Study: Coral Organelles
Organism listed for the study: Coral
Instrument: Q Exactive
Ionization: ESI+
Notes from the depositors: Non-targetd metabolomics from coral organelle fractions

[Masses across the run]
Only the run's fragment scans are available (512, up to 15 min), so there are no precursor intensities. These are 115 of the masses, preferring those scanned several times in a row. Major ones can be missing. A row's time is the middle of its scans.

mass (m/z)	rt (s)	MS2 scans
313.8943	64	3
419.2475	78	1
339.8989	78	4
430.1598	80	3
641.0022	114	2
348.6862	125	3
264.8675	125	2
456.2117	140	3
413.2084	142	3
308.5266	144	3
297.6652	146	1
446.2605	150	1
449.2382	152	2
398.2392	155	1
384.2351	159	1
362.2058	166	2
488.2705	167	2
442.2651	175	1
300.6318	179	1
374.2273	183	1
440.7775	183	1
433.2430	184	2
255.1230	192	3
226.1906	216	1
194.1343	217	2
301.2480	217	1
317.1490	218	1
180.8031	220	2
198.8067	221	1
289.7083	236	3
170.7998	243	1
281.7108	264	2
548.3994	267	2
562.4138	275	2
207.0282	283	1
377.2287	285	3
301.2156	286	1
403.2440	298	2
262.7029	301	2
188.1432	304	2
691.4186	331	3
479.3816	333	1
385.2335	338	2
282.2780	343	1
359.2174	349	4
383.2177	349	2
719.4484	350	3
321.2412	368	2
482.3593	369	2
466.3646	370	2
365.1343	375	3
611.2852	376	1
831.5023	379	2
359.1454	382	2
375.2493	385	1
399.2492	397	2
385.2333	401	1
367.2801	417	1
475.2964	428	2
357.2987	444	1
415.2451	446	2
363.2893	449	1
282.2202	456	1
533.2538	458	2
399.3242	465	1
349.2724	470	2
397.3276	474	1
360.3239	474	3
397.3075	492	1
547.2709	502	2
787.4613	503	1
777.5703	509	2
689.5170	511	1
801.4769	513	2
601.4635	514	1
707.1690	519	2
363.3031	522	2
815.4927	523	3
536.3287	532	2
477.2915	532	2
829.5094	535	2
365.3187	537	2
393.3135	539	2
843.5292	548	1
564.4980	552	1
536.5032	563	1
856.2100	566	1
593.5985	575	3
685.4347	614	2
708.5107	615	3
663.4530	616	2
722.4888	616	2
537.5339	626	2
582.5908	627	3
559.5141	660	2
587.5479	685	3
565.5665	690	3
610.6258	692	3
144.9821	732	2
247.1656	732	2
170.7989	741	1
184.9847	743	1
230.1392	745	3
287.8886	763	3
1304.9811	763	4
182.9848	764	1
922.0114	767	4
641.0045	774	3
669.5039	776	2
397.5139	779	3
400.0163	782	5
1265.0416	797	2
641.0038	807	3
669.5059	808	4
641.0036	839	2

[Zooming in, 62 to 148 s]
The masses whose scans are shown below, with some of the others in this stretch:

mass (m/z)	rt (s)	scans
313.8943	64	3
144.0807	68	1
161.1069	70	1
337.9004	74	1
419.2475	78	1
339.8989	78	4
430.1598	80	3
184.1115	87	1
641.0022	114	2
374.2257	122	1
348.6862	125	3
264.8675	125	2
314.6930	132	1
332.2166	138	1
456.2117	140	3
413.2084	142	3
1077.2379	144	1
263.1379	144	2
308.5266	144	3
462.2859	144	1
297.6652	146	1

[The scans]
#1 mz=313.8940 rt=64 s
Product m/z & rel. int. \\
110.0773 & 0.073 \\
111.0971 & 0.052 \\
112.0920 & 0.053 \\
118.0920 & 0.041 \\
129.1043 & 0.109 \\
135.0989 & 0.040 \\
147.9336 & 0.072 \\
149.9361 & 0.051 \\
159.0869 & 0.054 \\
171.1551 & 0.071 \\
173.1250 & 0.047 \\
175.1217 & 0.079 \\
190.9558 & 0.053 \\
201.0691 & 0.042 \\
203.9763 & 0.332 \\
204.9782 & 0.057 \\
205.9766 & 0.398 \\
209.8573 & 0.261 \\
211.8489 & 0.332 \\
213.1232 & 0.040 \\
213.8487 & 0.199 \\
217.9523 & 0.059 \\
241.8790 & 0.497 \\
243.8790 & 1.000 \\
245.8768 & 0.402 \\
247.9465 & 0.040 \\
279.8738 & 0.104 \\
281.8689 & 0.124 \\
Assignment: Reads as inorganic or metal-containing ion.

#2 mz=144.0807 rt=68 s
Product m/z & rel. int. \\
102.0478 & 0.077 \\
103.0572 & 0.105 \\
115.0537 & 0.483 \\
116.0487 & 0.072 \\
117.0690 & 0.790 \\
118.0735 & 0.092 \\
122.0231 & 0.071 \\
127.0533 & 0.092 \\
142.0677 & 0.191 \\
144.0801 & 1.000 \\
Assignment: The ion is C10H10N+. This scan alone may not settle the call.
Peaks: 115.0537: C9H7+ (CH3N lost); 116.0487: C8H6N+ (C2H4 lost); 117.0690: C9H9+ (HCN lost); 144.0801: C10H10N+ (precursor)

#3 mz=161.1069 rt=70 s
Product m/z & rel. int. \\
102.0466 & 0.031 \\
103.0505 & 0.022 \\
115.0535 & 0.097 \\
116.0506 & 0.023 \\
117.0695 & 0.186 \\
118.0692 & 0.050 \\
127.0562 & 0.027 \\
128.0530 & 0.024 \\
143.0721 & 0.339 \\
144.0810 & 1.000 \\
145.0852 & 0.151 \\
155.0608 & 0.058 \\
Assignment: [M+H]+ of C10H12N2, probably Tryptamine, NCCc1c[nH]c2ccccc12. Likely class: Indoles and derivatives.
Peaks: 115.0535: C9H7+ (CH6N2 lost); 117.0695: C9H9+ (CH4N2 lost); 143.0721: C10H9N+•; 144.0810: C10H10N+ (NH3 lost)
Structure candidates for C10H12N2 [M+H]+, most likely first: Tryptamine, NCCc1c[nH]c2ccccc12: 83%; none of these: 17%

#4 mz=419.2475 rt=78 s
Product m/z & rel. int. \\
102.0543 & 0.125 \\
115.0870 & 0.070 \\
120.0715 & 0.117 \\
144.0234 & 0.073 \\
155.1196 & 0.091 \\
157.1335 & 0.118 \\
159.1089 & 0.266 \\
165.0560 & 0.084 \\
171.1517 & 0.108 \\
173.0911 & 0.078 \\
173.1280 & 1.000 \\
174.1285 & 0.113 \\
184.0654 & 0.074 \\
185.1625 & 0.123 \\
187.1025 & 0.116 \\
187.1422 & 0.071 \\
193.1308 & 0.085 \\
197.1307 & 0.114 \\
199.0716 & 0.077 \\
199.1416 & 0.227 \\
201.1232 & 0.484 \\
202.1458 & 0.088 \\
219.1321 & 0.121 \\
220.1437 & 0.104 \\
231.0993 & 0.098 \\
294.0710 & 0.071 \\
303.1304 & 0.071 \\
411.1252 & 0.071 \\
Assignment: By mass alone: 157.1335 C8H17N2O+, 115.0870 C5H11N2O+.

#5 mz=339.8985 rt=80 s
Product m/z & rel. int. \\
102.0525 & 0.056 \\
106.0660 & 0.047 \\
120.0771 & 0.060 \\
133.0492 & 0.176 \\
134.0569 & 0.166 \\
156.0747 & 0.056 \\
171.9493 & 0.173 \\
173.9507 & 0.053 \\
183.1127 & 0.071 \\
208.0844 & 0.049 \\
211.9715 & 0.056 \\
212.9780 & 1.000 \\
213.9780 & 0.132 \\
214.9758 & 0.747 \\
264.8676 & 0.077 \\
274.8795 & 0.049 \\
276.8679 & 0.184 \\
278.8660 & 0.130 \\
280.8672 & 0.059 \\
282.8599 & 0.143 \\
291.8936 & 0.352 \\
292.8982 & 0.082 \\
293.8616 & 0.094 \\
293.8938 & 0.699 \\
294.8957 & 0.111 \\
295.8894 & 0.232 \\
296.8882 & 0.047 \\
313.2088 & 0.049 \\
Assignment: Reads as inorganic or metal-containing ion.

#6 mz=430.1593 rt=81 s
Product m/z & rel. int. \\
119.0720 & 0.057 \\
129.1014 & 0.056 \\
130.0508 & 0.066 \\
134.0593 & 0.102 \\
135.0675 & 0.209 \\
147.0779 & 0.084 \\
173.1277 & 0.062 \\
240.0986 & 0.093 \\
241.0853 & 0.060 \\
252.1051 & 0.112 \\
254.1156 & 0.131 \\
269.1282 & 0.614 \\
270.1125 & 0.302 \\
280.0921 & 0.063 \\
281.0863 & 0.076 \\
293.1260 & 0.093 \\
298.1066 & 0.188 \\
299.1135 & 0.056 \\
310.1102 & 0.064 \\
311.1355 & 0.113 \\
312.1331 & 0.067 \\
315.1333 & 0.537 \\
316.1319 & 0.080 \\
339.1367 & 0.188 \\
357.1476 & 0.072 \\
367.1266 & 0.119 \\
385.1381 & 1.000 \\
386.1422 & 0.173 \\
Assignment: Ion C21H24N3O7+, likely [M+H]+ of C21H23N3O7; structure open. Likely class: Carboxylic acids and derivatives.
Peaks: 129.1014: C6H13N2O+; 130.0508: C5H8NO3+; 134.0593: C8H8NO+; 135.0675: C8H9NO+•; 173.1277: C8H17N2O2+; 240.0986: C10H14N3O4+; 241.0853: C15H13O3+; 254.1156: C13H18O5+•; 269.1282: C16H17N2O2+; 270.1125: C16H16NO3+; 280.0921: C12H14N3O5+; 298.1066: C17H16NO4+; 299.1135: C14H19O7+; 311.1355: C15H21NO6+•; 315.1333: C17H19N2O4+
Structure candidates for C21H23N3O7 [M+H]+, most likely first: NC1Cc2ccc(O)c(c2)Oc2ccc(cc2)CC(C(=O)O)NC(=O)C(CO)NC1=O: 48%; NC1Cc2cc(ccc2O)-c2ccc(O)c(c2)CC(C(=O)O)NC(=O)C(CO)NC1=O: 9%; none of these: 43%

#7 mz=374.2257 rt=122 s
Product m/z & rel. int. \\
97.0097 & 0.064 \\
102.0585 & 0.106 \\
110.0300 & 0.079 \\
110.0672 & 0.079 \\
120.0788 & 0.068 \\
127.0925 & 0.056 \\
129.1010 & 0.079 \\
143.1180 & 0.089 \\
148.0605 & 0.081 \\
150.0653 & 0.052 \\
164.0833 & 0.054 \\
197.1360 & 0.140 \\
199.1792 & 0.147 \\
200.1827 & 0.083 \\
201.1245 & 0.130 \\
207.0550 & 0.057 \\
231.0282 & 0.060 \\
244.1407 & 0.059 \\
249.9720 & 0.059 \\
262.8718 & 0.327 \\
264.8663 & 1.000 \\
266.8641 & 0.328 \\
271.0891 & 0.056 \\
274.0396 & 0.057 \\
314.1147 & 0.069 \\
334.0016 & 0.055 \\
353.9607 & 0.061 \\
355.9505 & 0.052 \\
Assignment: By mass alone: 148.0605 C5H10NO4+, 143.1180 C7H15N2O+.

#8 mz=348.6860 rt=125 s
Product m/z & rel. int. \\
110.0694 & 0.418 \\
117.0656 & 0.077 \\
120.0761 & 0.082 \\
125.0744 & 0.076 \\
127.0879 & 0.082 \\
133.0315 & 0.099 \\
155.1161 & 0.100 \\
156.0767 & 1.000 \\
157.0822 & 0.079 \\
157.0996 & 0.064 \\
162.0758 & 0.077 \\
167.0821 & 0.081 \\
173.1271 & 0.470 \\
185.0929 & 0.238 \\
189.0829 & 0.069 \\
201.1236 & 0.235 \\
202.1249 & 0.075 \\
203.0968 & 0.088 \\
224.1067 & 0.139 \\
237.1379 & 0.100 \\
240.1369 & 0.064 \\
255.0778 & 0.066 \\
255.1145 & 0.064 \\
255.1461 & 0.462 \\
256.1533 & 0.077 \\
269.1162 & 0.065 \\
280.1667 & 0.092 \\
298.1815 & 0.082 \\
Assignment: By mass alone: 117.0656 C4H9N2O2+.

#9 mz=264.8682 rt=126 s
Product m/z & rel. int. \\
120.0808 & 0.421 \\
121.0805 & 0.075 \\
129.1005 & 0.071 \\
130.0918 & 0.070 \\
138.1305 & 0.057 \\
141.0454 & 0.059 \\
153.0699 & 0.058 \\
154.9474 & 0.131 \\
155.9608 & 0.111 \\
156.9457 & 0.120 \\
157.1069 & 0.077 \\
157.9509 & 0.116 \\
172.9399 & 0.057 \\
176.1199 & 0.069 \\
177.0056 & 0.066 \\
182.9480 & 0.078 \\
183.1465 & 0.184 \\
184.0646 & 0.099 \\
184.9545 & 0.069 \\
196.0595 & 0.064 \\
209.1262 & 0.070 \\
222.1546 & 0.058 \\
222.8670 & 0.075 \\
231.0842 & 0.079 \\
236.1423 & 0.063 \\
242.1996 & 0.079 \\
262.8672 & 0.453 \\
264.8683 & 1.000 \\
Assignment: No confident match or formula.

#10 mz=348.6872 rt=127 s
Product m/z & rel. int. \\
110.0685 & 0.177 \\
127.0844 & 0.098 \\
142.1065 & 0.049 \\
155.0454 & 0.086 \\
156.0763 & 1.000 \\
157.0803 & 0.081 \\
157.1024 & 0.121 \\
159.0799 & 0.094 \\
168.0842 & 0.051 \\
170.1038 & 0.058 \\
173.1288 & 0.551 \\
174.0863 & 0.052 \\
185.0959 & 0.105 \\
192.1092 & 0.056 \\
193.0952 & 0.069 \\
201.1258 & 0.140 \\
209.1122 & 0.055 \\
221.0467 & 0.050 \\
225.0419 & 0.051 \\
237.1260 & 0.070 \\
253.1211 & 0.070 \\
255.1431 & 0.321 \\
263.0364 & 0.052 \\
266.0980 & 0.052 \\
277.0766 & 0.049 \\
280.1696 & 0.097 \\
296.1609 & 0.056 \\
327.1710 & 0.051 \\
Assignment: Unassigned.

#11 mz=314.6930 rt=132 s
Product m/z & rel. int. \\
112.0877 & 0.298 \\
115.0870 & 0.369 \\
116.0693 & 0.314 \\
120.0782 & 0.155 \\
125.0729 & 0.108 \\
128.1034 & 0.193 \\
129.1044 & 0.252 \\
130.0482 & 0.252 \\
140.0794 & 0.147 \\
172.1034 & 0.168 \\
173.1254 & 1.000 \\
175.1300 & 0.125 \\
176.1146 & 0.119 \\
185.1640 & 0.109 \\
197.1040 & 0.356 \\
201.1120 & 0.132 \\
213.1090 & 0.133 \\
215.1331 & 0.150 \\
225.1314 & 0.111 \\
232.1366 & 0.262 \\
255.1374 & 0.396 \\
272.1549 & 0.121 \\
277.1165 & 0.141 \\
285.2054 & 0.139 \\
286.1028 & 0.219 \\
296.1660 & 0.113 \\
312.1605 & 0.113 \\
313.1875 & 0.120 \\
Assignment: No confident match or formula.

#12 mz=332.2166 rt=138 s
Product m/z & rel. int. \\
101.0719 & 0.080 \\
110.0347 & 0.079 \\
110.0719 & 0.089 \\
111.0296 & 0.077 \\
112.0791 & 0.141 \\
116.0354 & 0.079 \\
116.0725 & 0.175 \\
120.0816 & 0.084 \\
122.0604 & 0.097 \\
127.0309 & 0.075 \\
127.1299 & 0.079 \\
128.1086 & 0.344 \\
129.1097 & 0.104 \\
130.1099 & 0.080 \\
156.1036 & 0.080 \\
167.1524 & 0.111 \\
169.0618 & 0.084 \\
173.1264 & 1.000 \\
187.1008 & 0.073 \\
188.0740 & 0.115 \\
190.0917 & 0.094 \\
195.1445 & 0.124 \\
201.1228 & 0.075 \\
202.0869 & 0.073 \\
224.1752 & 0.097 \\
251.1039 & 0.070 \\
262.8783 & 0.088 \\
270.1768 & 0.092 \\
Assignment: Tentative composition C15H30N3O5+. This scan alone may not settle the call. Much of the strong signal is not assigned to this ion.

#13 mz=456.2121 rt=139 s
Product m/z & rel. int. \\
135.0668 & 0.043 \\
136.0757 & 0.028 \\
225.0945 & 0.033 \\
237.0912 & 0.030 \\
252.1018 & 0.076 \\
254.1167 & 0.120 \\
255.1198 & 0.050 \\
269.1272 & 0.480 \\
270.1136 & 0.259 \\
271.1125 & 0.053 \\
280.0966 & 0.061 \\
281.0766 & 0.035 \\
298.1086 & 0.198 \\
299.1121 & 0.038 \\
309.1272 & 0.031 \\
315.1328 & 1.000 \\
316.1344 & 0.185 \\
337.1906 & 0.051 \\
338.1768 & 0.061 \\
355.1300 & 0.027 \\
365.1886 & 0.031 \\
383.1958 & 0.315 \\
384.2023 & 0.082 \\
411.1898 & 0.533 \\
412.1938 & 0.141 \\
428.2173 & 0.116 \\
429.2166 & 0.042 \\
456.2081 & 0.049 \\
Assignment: The ion is C24H30N3O6+.

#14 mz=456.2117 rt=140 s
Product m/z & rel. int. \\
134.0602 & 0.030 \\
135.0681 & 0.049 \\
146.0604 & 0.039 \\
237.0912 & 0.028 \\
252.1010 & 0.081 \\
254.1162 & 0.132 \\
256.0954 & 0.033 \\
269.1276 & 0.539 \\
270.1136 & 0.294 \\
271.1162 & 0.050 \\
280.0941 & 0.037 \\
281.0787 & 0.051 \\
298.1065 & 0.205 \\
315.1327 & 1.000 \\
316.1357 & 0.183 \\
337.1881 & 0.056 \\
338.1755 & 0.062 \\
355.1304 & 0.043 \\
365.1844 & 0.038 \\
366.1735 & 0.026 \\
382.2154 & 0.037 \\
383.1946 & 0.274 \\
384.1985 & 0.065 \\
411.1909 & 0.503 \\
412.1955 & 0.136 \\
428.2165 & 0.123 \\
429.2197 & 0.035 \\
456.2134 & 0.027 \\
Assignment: The ion is C24H30N3O6+.

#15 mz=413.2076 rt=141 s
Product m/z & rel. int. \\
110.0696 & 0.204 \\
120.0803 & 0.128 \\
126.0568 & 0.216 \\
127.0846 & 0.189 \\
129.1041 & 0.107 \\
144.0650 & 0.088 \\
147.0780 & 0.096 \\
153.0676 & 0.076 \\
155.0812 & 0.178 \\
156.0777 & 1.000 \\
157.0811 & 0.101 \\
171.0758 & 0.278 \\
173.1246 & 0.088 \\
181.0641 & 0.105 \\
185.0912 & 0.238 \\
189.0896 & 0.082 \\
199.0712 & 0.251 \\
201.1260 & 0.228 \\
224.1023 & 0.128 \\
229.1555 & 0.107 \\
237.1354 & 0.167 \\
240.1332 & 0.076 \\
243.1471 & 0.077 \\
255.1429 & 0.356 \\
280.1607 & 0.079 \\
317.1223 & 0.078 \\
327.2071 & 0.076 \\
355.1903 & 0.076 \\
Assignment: By mass alone: 144.0650 C6H10NO3+, 120.0803 C8H10N+.

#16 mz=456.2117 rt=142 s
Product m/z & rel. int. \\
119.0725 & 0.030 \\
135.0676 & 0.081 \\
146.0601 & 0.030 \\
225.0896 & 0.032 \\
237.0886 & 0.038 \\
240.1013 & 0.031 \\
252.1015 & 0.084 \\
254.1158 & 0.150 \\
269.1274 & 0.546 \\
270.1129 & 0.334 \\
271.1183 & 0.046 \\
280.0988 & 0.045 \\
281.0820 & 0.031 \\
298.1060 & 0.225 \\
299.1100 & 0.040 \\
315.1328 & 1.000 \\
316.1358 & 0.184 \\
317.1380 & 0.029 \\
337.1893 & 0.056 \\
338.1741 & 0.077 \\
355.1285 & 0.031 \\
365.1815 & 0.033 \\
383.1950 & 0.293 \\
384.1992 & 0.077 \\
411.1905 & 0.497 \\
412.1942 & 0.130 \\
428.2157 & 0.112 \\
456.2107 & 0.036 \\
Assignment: The ion is C24H30N3O6+.

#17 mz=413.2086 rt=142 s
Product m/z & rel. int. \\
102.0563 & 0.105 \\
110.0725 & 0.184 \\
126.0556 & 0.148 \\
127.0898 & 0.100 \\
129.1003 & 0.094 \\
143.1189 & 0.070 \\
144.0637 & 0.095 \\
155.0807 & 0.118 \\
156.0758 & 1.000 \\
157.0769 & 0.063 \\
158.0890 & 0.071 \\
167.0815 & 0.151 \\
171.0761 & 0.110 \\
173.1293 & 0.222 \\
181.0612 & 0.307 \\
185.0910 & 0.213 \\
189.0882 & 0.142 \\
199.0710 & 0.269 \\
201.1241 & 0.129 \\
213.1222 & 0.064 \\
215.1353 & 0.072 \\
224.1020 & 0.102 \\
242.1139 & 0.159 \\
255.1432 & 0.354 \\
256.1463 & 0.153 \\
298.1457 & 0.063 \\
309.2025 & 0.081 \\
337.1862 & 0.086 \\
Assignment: By mass alone: 171.0761 C7H11N2O3+, 167.0815 C8H11N2O2+, 126.0556 C6H8NO2+.

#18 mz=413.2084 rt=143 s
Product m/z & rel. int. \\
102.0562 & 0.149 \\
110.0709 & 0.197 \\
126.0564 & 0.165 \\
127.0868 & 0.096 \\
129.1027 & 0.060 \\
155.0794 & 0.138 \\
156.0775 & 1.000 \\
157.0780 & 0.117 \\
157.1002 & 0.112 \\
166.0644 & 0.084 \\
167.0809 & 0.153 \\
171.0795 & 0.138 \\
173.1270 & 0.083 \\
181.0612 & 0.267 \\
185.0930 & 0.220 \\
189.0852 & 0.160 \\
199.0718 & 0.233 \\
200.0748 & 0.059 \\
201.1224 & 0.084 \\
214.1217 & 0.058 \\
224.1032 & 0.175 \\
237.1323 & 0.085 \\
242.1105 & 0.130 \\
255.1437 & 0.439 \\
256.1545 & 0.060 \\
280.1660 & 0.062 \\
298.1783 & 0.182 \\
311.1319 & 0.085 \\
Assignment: By mass alone: 129.1027 C6H13N2O+, 127.0868 C6H11N2O+, 110.0709 C5H8N3+. Often a marker: 110.0709 (histidine immonium); isomers are possible.

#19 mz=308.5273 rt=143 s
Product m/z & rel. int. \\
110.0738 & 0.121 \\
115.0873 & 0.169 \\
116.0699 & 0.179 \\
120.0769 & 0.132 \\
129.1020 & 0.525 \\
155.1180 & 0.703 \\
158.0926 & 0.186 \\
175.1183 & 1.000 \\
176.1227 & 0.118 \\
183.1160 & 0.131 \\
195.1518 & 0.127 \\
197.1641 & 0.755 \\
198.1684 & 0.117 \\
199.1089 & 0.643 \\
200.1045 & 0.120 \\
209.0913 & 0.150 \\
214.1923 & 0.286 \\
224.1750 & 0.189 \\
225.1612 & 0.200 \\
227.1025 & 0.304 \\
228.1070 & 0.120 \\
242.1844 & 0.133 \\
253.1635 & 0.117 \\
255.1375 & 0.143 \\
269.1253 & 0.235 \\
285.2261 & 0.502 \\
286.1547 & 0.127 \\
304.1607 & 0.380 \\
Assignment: Unknown.

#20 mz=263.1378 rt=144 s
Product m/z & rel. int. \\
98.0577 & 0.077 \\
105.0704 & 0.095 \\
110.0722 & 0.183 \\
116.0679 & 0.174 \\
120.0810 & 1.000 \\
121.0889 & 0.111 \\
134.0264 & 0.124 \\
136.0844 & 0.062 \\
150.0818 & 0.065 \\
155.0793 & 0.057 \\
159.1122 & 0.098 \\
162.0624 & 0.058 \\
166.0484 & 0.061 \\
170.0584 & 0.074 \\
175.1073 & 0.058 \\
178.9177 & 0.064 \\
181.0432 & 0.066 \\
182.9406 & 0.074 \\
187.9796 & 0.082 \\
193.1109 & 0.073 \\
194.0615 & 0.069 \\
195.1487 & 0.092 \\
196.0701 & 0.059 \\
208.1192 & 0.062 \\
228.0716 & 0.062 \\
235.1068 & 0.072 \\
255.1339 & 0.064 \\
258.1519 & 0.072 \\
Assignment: By mass alone: 120.0810 C8H10N+, 105.0704 C8H9+. Often a marker: 120.0810 (phenylalanine immonium); isomers are possible.

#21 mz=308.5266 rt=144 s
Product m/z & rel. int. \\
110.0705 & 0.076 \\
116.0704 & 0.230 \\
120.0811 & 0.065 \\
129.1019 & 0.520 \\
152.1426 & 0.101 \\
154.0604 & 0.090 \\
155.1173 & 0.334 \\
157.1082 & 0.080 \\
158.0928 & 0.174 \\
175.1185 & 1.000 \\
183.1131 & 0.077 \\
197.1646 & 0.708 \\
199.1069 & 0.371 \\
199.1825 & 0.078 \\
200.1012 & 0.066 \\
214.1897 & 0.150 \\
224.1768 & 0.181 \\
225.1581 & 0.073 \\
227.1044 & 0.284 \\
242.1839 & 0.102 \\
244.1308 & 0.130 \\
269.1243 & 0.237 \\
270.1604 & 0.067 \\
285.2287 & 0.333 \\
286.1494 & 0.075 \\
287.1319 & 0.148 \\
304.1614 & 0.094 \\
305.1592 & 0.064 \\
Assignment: Not annotated.

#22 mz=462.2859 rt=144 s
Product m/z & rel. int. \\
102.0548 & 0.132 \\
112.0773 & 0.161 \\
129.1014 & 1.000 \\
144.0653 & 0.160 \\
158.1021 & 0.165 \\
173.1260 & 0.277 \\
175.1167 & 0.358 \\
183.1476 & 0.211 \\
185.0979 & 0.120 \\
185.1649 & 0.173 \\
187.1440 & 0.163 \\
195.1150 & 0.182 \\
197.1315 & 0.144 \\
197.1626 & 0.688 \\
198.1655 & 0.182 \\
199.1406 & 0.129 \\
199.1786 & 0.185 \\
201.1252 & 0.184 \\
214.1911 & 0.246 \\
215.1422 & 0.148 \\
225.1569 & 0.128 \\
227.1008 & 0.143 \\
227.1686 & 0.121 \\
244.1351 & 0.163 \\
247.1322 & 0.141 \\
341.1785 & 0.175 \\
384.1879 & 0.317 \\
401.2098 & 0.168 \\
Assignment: By mass alone: 144.0653 C6H10NO3+, 102.0548 C4H8NO2+.

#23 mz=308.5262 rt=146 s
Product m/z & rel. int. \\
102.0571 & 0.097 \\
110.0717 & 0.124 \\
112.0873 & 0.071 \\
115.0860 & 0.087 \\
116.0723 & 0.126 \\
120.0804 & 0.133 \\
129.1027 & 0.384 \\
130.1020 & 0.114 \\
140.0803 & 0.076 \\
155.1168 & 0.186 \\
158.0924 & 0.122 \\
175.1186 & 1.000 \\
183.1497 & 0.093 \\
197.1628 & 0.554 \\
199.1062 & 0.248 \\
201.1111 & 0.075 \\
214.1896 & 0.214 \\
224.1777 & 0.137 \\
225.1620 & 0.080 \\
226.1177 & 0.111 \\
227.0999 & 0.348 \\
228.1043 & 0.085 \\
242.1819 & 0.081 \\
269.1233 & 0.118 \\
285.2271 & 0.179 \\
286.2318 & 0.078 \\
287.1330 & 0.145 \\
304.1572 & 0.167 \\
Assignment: Not annotated.

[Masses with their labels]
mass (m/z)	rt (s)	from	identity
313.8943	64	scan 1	probably an inorganic or metal-containing ion
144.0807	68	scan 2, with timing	probably [M+H-NH3]+ of the molecule that gives 161.1069 (likely Tryptamine)
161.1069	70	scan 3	likely Tryptamine, C10H12N2 [M+H]+
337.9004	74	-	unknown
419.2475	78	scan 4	unknown
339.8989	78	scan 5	probably an inorganic or metal-containing ion
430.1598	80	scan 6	probably C21H23N3O7 [M+H]+
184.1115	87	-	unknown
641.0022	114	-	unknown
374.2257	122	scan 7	unknown
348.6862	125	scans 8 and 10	unknown
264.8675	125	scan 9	unknown
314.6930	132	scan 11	unknown
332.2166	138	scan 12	tentatively C15H30N3O5+ (the spectrum may be mixed)
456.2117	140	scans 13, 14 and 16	probably C24H30N3O6+
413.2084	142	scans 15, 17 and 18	unknown
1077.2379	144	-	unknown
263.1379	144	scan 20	unknown
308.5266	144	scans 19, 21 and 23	unknown
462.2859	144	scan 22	unknown
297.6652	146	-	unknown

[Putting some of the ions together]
- At 70 s, 2 masses probably come from one molecule, likely Tryptamine (C10H12N2): 161.1069 [M+H]+ and 144.0807 [M+H-NH3]+.